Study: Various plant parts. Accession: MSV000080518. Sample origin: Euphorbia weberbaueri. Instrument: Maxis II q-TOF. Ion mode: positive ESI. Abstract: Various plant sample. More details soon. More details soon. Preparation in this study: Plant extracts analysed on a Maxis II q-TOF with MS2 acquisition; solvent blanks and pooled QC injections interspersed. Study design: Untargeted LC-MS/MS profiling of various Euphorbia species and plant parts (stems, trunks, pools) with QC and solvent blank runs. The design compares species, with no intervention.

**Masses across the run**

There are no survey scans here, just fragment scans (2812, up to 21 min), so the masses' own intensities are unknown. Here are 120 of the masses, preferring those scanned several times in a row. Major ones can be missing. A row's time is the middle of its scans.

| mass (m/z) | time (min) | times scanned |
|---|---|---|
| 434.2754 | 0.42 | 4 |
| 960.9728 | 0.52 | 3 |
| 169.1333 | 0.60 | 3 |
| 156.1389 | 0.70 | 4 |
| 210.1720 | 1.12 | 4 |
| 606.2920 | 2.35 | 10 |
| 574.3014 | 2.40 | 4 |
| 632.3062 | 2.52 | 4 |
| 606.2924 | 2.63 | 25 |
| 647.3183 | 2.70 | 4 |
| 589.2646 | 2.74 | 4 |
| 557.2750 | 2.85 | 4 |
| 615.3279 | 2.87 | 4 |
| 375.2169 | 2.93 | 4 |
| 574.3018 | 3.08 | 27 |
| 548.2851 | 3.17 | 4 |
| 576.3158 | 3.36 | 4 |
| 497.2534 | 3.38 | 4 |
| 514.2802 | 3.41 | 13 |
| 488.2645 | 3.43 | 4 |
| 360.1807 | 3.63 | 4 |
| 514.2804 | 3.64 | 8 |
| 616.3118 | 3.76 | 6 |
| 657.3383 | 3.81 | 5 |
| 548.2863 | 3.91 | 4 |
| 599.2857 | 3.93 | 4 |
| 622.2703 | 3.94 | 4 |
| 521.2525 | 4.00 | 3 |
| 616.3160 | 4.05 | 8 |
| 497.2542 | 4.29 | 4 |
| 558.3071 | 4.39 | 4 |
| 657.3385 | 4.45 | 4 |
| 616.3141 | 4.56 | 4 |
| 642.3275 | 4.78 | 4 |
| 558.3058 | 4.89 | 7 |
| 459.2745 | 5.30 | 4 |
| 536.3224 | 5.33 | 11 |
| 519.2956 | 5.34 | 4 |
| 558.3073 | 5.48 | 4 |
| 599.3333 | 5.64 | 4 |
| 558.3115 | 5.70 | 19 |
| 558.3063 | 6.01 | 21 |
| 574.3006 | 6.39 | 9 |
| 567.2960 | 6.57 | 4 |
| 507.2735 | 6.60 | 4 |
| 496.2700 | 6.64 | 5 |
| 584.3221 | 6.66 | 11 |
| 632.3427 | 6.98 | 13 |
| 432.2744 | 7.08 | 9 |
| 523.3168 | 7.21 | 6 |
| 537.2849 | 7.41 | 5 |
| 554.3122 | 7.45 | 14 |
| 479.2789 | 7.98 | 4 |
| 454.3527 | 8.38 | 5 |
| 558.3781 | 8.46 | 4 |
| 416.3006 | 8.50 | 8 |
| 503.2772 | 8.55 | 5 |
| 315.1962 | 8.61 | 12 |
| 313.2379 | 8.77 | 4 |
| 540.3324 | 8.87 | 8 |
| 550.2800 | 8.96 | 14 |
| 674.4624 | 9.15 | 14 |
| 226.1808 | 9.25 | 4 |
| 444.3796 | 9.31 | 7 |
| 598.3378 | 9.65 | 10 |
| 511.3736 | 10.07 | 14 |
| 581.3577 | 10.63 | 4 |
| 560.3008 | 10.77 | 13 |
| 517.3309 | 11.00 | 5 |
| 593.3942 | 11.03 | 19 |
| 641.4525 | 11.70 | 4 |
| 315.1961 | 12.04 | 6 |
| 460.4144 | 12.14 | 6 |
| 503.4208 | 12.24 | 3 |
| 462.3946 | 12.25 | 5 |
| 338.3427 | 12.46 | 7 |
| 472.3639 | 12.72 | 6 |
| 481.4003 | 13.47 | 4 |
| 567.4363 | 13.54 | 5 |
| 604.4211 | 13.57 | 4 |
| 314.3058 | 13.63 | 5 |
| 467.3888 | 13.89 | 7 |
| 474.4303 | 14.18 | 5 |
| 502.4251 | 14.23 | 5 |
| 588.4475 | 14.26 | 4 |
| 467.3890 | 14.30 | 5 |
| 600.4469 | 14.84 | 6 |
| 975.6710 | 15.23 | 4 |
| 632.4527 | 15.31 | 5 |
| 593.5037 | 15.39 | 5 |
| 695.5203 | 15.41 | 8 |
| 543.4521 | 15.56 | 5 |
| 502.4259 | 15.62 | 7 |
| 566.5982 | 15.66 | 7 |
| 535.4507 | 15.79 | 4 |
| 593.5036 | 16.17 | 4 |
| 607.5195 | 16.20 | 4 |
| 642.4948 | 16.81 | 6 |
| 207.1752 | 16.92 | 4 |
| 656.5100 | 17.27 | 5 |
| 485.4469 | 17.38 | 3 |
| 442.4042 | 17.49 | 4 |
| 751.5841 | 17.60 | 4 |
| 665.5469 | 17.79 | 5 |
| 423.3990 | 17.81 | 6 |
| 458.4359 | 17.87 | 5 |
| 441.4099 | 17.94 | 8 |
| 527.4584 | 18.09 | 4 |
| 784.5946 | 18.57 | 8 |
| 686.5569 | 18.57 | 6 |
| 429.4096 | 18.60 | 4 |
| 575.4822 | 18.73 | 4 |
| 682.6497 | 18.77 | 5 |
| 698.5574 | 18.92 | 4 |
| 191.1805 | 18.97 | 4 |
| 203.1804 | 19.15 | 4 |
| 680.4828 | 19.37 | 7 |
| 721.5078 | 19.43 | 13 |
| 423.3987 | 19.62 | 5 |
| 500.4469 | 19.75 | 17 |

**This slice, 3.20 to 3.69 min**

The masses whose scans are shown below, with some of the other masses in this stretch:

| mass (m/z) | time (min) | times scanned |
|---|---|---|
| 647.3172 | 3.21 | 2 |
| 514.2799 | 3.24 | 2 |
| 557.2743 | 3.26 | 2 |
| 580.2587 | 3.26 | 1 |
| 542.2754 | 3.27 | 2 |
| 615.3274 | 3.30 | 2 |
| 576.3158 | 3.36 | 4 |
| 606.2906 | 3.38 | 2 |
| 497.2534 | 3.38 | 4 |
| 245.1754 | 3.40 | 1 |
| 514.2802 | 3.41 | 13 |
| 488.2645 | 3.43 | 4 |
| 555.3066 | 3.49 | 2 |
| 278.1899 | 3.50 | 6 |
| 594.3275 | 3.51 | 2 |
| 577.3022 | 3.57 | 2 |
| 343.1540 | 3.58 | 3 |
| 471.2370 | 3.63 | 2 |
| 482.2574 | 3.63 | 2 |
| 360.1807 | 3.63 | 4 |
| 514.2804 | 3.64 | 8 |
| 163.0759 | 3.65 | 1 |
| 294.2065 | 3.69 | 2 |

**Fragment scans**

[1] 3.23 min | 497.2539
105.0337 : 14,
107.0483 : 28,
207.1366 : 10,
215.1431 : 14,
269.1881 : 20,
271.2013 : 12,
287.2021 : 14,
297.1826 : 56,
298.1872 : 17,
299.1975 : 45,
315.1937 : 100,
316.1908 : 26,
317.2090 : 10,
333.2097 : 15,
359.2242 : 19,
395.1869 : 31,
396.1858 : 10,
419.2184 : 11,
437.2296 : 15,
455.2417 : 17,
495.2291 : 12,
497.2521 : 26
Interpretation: Tentative composition C29H37O7+. Estimated probability 0.88.
Assigned peaks: 497.2521 = C29H37O7+ (precursor); 455.2417 = C27H35O6+ (loss of C2H2O); 437.2296 = C27H33O5+ (loss of C2H4O2); 419.2184 = C27H31O4+ (loss of C2H6O3); 395.1869 = C24H27O5+; 359.2242 = C22H31O4+; 317.2090 = C20H29O3+; 315.1937 = C20H27O3+; 299.1975 = C20H27O2+; 297.1826 = C20H25O2+; 287.2021 = C19H27O2+; 269.1881 = C19H25O+; 215.1431 = C15H19O+; 207.1366 = C13H19O2+; 107.0483 = C7H7O+; 105.0337 = C7H5O+

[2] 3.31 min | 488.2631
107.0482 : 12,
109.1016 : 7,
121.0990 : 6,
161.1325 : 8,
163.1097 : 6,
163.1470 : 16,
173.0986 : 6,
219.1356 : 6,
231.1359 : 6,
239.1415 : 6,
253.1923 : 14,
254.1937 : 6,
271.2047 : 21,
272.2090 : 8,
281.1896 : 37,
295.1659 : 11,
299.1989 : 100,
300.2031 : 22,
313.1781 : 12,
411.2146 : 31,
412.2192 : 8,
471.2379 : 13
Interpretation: Ion C27H38NO7+, likely [M+NH4]+ of C27H34O7; structure open. Estimated probability 0.98.
Assigned peaks: 471.2379 = C27H35O7+ (loss of NH3); 411.2146 = C25H31O5+ (loss of C2H7NO2); 313.1781 = C20H25O3+; 299.1989 = C20H27O2+; 295.1659 = C20H23O2+; 281.1896 = C20H25O+; 271.2047 = C19H27O+; 253.1923 = C19H25+; 239.1415 = C17H19O+; 231.1359 = C15H19O2+; 219.1356 = C14H19O2+; 163.1470 = C12H19+; 163.1097 = C11H15O+; 161.1325 = C12H17+; 109.1016 = C8H13+; 107.0482 = C7H7O+

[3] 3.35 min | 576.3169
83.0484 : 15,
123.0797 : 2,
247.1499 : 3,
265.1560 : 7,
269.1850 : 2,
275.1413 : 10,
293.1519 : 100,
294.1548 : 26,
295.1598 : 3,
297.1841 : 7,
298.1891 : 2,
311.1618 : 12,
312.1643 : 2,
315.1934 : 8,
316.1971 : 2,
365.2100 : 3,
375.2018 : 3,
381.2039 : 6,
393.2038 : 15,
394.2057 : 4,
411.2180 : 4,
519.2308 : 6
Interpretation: Tentatively CC=C(C)C(=O)OCC1(C)C2C3C=C(COC(C)=O)CC4(O)C(=O)C(C)=CC4C3(O)C(C)CC21OC(=O)C(C)C or a related isomer (C31H42O9, [M+NH4]+). Estimated probability 0.51.
Assigned peaks: 381.2039 = C24H29O4+; 315.1934 = C20H27O3+; 311.1618 = C20H23O3+; 297.1841 = C20H25O2+; 293.1519 = C20H21O2+; 275.1413 = C20H19O+; 265.1560 = C19H21O+; 83.0484 = C5H7O+
Ranked candidates for C31H42O9 [M+NH4]+: 18% CC=C(C)C(=O)OCC1(C)C2C3C=C(COC(C)=O)CC4(O)C(=O)C(C)=CC4C3(O)C(C)CC21OC(=O)C(C)C; 11% CC=C(C)C(=O)OC12CC(C)C3(O)C(C=C(COC(C)=O)CC4(O)C(=O)C(C)=CC43)C1C2(C)COC(=O)C(C)C; 71% not listed

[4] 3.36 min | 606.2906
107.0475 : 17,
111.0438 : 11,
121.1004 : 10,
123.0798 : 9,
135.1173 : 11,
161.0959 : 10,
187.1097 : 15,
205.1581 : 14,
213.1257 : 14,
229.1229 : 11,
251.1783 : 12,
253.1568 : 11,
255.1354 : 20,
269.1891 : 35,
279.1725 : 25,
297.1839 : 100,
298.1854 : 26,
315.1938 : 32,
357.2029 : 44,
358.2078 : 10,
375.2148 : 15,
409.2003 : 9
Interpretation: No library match. Formula candidates: C31H44NO11+, score 0.16. Fragments with one fitting formula: 135.1173 C10H15+.

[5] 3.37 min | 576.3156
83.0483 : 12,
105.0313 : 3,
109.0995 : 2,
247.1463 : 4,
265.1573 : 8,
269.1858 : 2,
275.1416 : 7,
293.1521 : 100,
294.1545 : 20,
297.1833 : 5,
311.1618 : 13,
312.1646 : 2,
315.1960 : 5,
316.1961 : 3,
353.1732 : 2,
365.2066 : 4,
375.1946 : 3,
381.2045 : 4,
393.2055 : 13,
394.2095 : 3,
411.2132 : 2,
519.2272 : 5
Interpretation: Tentatively CC=C(C)C(=O)OCC1(C)C2C3C=C(COC(C)=O)CC4(O)C(=O)C(C)=CC4C3(O)C(C)CC21OC(=O)C(C)C or a related isomer (C31H42O9, [M+NH4]+). Estimated probability 0.51.
Assigned peaks: 381.2045 = C24H29O4+; 315.1960 = C20H27O3+; 311.1618 = C20H23O3+; 297.1833 = C20H25O2+; 293.1521 = C20H21O2+; 275.1416 = C20H19O+; 265.1573 = C19H21O+; 247.1463 = C19H19+; 83.0483 = C5H7O+
Ranked candidates for C31H42O9 [M+NH4]+: 18% CC=C(C)C(=O)OCC1(C)C2C3C=C(COC(C)=O)CC4(O)C(=O)C(C)=CC4C3(O)C(C)CC21OC(=O)C(C)C; 11% CC=C(C)C(=O)OC12CC(C)C3(O)C(C=C(COC(C)=O)CC4(O)C(=O)C(C)=CC43)C1C2(C)COC(=O)C(C)C; 71% not listed

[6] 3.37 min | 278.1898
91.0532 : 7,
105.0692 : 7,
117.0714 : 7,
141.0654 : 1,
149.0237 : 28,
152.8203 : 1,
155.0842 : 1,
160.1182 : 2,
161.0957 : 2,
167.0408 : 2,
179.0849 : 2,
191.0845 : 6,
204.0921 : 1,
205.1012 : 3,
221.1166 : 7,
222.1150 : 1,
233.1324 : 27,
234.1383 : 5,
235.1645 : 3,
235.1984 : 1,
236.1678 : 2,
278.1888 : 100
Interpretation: Ion formula C20H24N+; adduct and structure open. Estimated probability 0.99.
Assigned peaks: 278.1888 = C20H24N+ (precursor); 233.1324 = C18H17+ (loss of C2H7N); 205.1012 = C16H13+ (loss of C4H11N); 191.0845 = C15H11+ (loss of C5H13N); 179.0849 = C14H11+ (loss of C6H13N); 117.0714 = C9H9+; 105.0692 = C8H9+; 91.0532 = C7H7+

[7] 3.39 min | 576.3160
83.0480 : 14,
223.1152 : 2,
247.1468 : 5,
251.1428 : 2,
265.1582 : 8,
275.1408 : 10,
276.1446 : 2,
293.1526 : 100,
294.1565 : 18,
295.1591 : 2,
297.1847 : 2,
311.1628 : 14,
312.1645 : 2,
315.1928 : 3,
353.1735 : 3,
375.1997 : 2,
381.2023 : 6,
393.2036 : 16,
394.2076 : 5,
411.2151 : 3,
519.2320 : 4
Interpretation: Tentatively CC=C(C)C(=O)OCC1(C)C2C3C=C(COC(C)=O)CC4(O)C(=O)C(C)=CC4C3(O)C(C)CC21OC(=O)C(C)C or a related isomer (C31H42O9, [M+NH4]+). Estimated probability 0.51.
Assigned peaks: 381.2023 = C24H29O4+; 311.1628 = C20H23O3+; 293.1526 = C20H21O2+; 275.1408 = C20H19O+; 265.1582 = C19H21O+; 247.1468 = C19H19+; 83.0480 = C5H7O+
Ranked candidates for C31H42O9 [M+NH4]+: 18% CC=C(C)C(=O)OCC1(C)C2C3C=C(COC(C)=O)CC4(O)C(=O)C(C)=CC4C3(O)C(C)CC21OC(=O)C(C)C; 11% CC=C(C)C(=O)OC12CC(C)C3(O)C(C=C(COC(C)=O)CC4(O)C(=O)C(C)=CC43)C1C2(C)COC(=O)C(C)C; 71% not listed

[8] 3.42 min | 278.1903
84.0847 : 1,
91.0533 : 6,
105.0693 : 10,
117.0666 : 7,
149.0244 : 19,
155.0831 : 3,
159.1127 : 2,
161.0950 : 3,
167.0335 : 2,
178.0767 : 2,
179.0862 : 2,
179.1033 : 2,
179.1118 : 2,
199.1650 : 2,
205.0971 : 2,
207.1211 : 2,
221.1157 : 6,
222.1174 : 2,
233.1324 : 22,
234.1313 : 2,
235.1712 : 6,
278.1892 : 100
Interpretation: Ion formula C20H24N+; adduct and structure open. A better scan would help confirm this.

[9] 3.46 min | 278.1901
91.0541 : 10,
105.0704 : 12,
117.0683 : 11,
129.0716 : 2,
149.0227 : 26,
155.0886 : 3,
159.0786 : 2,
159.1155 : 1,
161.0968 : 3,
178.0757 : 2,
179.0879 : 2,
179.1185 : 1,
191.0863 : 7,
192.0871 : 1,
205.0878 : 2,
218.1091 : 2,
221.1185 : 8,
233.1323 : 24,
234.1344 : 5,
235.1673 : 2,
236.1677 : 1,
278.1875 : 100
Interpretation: Ion formula C20H24N+; adduct and structure open. A better scan would help confirm this. Estimated probability 0.98.
Assigned peaks: 278.1875 = C20H24N+ (precursor); 233.1323 = C18H17+ (loss of C2H7N); 191.0863 = C15H11+ (loss of C5H13N); 159.1155 = C12H15+; 117.0683 = C9H9+; 105.0704 = C8H9+; 91.0541 = C7H7+

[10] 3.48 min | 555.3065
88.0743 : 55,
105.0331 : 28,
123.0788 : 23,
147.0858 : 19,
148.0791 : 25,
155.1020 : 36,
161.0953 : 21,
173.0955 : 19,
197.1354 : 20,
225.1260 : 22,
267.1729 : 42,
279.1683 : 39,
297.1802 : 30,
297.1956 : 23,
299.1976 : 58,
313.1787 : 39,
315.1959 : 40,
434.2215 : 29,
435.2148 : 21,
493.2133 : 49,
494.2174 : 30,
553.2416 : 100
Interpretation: Ion formula C31H43N2O7+; adduct and structure open. Another ion of the same compound would help confirm this. Estimated probability 0.97.
Assigned peaks: 315.1959 = C20H27O3+; 297.1956 = C19H25N2O+; 297.1802 = C15H25N2O4+; 279.1683 = C15H23N2O3+; 225.1260 = C16H17O+; 173.0955 = C12H13O+; 161.0953 = C11H13O+; 123.0788 = C8H11O+; 105.0331 = C7H5O+; 88.0743 = C4H10NO+

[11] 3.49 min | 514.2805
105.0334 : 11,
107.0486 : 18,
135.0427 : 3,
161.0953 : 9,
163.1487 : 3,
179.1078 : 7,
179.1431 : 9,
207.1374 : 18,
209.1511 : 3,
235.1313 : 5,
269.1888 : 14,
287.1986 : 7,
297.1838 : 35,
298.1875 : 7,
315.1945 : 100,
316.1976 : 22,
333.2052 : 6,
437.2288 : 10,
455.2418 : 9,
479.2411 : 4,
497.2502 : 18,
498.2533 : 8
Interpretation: Ion C29H40NO7+, likely [M+NH4]+ of C29H36O7; structure open. Estimated probability 1.00.
Assigned peaks: 497.2502 = C29H37O7+ (loss of NH3); 479.2411 = C29H35O6+ (loss of H2O + NH3); 455.2418 = C27H35O6+ (loss of C2H5NO); 437.2288 = C27H33O5+ (loss of C2H7NO2); 333.2052 = C20H29O4+; 315.1945 = C20H27O3+; 297.1838 = C20H25O2+; 287.1986 = C19H27O2+; 269.1888 = C19H25O+; 235.1313 = C14H19O3+; 207.1374 = C13H19O2+; 179.1431 = C12H19O+; 179.1078 = C11H15O2+; 161.0953 = C11H13O+; 107.0486 = C7H7O+; 105.0334 = C7H5O+

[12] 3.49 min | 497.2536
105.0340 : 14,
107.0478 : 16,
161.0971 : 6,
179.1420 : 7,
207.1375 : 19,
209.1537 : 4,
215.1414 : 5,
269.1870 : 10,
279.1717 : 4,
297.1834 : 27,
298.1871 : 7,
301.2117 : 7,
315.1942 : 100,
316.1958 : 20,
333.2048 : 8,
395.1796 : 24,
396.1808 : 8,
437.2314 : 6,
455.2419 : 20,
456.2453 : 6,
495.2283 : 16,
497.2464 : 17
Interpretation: Comes out with scan 11, and the two masses fit one molecule, C29H36O7, as [M+NH4]+ there and [M+H]+ here. So this ion is probably C29H37O7+.
Assigned peaks: 455.2419 = C27H35O6+ (loss of C2H2O); 437.2314 = C27H33O5+ (loss of C2H4O2); 333.2048 = C20H29O4+; 315.1942 = C20H27O3+; 297.1834 = C20H25O2+; 269.1870 = C19H25O+; 215.1414 = C15H19O+; 209.1537 = C13H21O2+; 207.1375 = C13H19O2+; 179.1420 = C12H19O+; 161.0971 = C11H13O+; 107.0478 = C7H7O+; 105.0340 = C7H5O+

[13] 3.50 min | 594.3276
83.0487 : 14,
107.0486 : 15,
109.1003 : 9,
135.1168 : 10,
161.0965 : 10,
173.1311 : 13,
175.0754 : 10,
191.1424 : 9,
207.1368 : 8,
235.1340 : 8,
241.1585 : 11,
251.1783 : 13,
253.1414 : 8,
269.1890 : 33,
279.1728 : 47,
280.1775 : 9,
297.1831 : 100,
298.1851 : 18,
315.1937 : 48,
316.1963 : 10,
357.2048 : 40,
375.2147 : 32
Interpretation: Ion C31H48NO10+, likely [M+NH4]+ of C31H44O10; structure open. Estimated probability 0.98.
Assigned peaks: 375.2147 = C22H31O5+; 357.2048 = C22H29O4+; 315.1937 = C20H27O3+; 297.1831 = C20H25O2+; 279.1728 = C20H23O+; 269.1890 = C19H25O+; 253.1414 = C14H21O4+; 251.1783 = C19H23+; 241.1585 = C17H21O+; 235.1340 = C14H19O3+; 207.1368 = C13H19O2+; 191.1424 = C13H19O+; 175.0754 = C11H11O2+; 173.1311 = C13H17+; 161.0965 = C11H13O+; 135.1168 = C10H15+; 109.1003 = C8H13+; 107.0486 = C7H7O+; 83.0487 = C5H7O+

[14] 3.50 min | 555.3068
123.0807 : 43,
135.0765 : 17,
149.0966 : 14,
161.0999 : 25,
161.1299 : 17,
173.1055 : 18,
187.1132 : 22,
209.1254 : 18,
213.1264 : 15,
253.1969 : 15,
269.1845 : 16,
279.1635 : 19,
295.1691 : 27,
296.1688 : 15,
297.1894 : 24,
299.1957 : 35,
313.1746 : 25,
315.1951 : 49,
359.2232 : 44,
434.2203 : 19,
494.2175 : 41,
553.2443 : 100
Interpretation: Ion formula C31H43N2O7+; adduct and structure open. Another ion of the same compound would help confirm this. Estimated probability 0.96.
Assigned peaks: 359.2232 = C22H31O4+; 315.1951 = C20H27O3+; 313.1746 = C15H25N2O5+; 299.1957 = C15H27N2O4+; 297.1894 = C13H29O7+; 296.1688 = C12H26NO7+; 295.1691 = C20H23O2+; 269.1845 = C14H25N2O3+; 253.1969 = C19H25+; 213.1264 = C15H17O+; 187.1132 = C13H15O+; 173.1055 = C11H13N2+; 161.1299 = C7H17N2O2+; 149.0966 = C10H13O+; 135.0765 = C4H11N2O3+; 123.0807 = C8H11O+

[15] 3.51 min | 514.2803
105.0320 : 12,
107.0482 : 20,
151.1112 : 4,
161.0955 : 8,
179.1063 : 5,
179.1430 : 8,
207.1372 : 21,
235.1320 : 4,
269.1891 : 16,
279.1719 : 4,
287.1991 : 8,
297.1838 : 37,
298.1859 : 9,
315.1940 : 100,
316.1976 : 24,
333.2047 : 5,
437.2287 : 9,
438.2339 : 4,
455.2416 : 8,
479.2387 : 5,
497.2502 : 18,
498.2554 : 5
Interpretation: Ion C29H40NO7+, likely [M+NH4]+ of C29H36O7; structure open. Estimated probability 1.00.
Assigned peaks: 497.2502 = C29H37O7+ (loss of NH3); 479.2387 = C29H35O6+ (loss of H2O + NH3); 455.2416 = C27H35O6+ (loss of C2H5NO); 437.2287 = C27H33O5+ (loss of C2H7NO2); 333.2047 = C20H29O4+; 315.1940 = C20H27O3+; 297.1838 = C20H25O2+; 287.1991 = C19H27O2+; 279.1719 = C20H23O+; 269.1891 = C19H25O+; 235.1320 = C14H19O3+; 207.1372 = C13H19O2+; 179.1430 = C12H19O+; 179.1063 = C11H15O2+; 161.0955 = C11H13O+; 107.0482 = C7H7O+; 105.0320 = C7H5O+

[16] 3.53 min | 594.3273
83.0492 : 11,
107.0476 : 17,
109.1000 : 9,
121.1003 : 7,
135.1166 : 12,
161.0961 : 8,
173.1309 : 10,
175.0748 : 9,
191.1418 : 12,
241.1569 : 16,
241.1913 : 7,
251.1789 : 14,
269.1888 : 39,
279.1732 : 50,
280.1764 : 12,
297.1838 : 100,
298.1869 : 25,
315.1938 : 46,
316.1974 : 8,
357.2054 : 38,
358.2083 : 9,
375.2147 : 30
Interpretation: Ion C31H48NO10+, likely [M+NH4]+ of C31H44O10; structure open. Estimated probability 0.98.
Assigned peaks: 375.2147 = C22H31O5+; 357.2054 = C22H29O4+; 315.1938 = C20H27O3+; 297.1838 = C20H25O2+; 279.1732 = C20H23O+; 269.1888 = C19H25O+; 251.1789 = C19H23+; 241.1569 = C17H21O+; 191.1418 = C13H19O+; 175.0748 = C11H11O2+; 173.1309 = C13H17+; 161.0961 = C11H13O+; 135.1166 = C10H15+; 121.1003 = C9H13+; 109.1000 = C8H13+; 107.0476 = C7H7O+; 83.0492 = C5H7O+

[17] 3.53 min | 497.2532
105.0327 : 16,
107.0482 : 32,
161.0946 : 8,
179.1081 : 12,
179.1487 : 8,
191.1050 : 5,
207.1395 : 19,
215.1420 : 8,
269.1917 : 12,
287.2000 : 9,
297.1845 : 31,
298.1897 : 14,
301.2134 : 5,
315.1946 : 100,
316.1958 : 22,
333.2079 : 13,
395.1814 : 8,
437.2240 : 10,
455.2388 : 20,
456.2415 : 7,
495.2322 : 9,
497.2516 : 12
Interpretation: Comes out with scan 11, and the two masses fit one molecule, C29H36O7, as [M+NH4]+ there and [M+H]+ here. The ion is then C29H37O7+.
Assigned peaks: 497.2516 = C29H37O7+ (precursor); 455.2388 = C27H35O6+ (loss of C2H2O); 395.1814 = C24H27O5+; 333.2079 = C20H29O4+; 315.1946 = C20H27O3+; 301.2134 = C20H29O2+; 297.1845 = C20H25O2+; 287.2000 = C19H27O2+; 269.1917 = C19H25O+; 215.1420 = C15H19O+; 207.1395 = C13H19O2+; 191.1050 = C12H15O2+; 179.1081 = C11H15O2+; 161.0946 = C11H13O+; 107.0482 = C7H7O+; 105.0327 = C7H5O+

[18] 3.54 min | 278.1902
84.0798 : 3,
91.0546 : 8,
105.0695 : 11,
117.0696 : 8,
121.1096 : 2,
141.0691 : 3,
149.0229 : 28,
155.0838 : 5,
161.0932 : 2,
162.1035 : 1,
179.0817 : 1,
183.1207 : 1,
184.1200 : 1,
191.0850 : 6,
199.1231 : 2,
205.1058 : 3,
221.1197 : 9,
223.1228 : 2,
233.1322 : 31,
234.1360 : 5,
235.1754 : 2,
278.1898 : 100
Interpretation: Ion formula C20H24N+; adduct and structure open. Estimated probability 1.00.
Assigned peaks: 278.1898 = C20H24N+ (precursor); 233.1322 = C18H17+ (loss of C2H7N); 191.0850 = C15H11+ (loss of C5H13N); 155.0838 = C12H11+; 141.0691 = C11H9+; 117.0696 = C9H9+; 105.0695 = C8H9+; 91.0546 = C7H7+; 84.0798 = C5H10N+

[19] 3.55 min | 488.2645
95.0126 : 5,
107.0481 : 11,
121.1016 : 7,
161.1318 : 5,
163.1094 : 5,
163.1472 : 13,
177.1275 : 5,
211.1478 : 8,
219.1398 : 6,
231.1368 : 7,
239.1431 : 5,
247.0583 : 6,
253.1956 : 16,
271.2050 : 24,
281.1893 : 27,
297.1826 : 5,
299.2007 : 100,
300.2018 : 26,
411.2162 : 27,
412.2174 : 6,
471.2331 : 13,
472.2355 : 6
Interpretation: Ion C27H38NO7+, likely [M+NH4]+ of C27H34O7; structure open. Estimated probability 0.99.
Assigned peaks: 471.2331 = C27H35O7+ (loss of NH3); 411.2162 = C25H31O5+ (loss of C2H7NO2); 299.2007 = C20H27O2+; 297.1826 = C20H25O2+; 281.1893 = C20H25O+; 271.2050 = C19H27O+; 253.1956 = C19H25+; 247.0583 = C13H11O5+; 239.1431 = C17H19O+; 231.1368 = C15H19O2+; 219.1398 = C14H19O2+; 211.1478 = C16H19+; 177.1275 = C12H17O+; 163.1472 = C12H19+; 161.1318 = C12H17+; 121.1016 = C9H13+; 107.0481 = C7H7O+; 95.0126 = C5H3O2+

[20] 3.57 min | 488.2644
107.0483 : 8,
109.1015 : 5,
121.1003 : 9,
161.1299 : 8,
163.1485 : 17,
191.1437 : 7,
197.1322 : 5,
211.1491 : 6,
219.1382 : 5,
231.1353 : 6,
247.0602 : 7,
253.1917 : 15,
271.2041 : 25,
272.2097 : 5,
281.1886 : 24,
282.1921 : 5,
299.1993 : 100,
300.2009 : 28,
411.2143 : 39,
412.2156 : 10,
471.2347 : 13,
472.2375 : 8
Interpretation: Ion C27H38NO7+, likely [M+NH4]+ of C27H34O7; structure open. Estimated probability 0.98. Likely class: Prenol lipids.
Assigned peaks: 472.2375 = C26H34NO7+ (loss of CH4); 471.2347 = C27H35O7+ (loss of NH3); 411.2143 = C25H31O5+ (loss of C2H7NO2); 299.1993 = C20H27O2+; 281.1886 = C20H25O+; 271.2041 = C19H27O+; 253.1917 = C19H25+; 247.0602 = C13H11O5+; 231.1353 = C15H19O2+; 219.1382 = C14H19O2+; 211.1491 = C16H19+; 197.1322 = C15H17+; 191.1437 = C13H19O+; 163.1485 = C12H19+; 121.1003 = C9H13+; 109.1015 = C8H13+; 107.0483 = C7H7O+

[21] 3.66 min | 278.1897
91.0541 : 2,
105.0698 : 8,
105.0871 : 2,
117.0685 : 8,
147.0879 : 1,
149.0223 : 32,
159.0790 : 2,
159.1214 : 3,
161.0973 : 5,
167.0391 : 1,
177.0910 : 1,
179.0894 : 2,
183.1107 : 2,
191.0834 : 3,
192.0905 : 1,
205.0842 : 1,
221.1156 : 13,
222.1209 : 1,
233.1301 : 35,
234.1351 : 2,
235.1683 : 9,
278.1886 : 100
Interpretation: Ion formula C20H24N+; adduct and structure open.

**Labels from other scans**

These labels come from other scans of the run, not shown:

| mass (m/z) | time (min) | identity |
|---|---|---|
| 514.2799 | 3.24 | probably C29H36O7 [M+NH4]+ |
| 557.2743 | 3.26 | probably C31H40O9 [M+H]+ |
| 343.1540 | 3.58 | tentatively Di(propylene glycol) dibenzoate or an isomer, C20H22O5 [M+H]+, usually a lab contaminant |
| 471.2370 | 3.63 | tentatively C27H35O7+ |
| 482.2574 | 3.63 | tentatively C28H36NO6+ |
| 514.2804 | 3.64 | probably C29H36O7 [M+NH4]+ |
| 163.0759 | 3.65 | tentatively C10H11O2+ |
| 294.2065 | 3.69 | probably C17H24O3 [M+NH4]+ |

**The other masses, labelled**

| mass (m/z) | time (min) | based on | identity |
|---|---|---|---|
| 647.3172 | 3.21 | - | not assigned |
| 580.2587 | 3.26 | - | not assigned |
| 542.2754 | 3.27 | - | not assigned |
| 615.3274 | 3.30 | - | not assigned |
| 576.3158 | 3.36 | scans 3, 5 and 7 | tentatively CC=C(C)C(=O)OCC1(C)C2C3C=C(COC(C)=O)CC4(O)C(=O)C(C)=CC4C3(O)C(C)CC21OC(=O)C(C)C or an isomer, C31H42O9 [M+NH4]+ |
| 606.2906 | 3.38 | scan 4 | not assigned |
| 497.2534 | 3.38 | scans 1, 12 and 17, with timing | probably [M+H]+ of the molecule that gives 514.2802 (C29H36O7) |
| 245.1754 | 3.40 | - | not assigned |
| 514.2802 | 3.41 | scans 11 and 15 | probably C29H36O7 [M+NH4]+ |
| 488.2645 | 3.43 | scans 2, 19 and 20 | probably C27H34O7 [M+NH4]+ |
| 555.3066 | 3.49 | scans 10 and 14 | probably C31H43N2O7+ |
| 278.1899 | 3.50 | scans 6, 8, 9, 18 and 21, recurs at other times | C20H24N+ (perhaps background, or a peak's tail) |
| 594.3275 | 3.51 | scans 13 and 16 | probably C31H44O10 [M+NH4]+ |
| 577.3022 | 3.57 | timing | probably [M+H]+ of the molecule that gives 594.3275 (C31H44O10) |
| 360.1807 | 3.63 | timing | probably [M+NH4]+ of the molecule that gives 343.1540 (tentatively Di(propylene glycol) dibenzoate or an isomer), usually a lab contaminant |

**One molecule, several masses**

- At 3.41 min, 2 masses probably come from one molecule, C29H36O7: 514.2802 [M+NH4]+ and 497.2534 [M+H]+.
- At 3.51 min, 2 masses probably come from one molecule, C31H44O10: 594.3275 [M+NH4]+ and 577.3022 [M+H]+.
- At 3.58 min, 2 masses probably come from one molecule, tentatively Di(propylene glycol) dibenzoate or an isomer (C20H22O5), usually a lab contaminant: 343.1540 [M+H]+ and 360.1807 [M+NH4]+.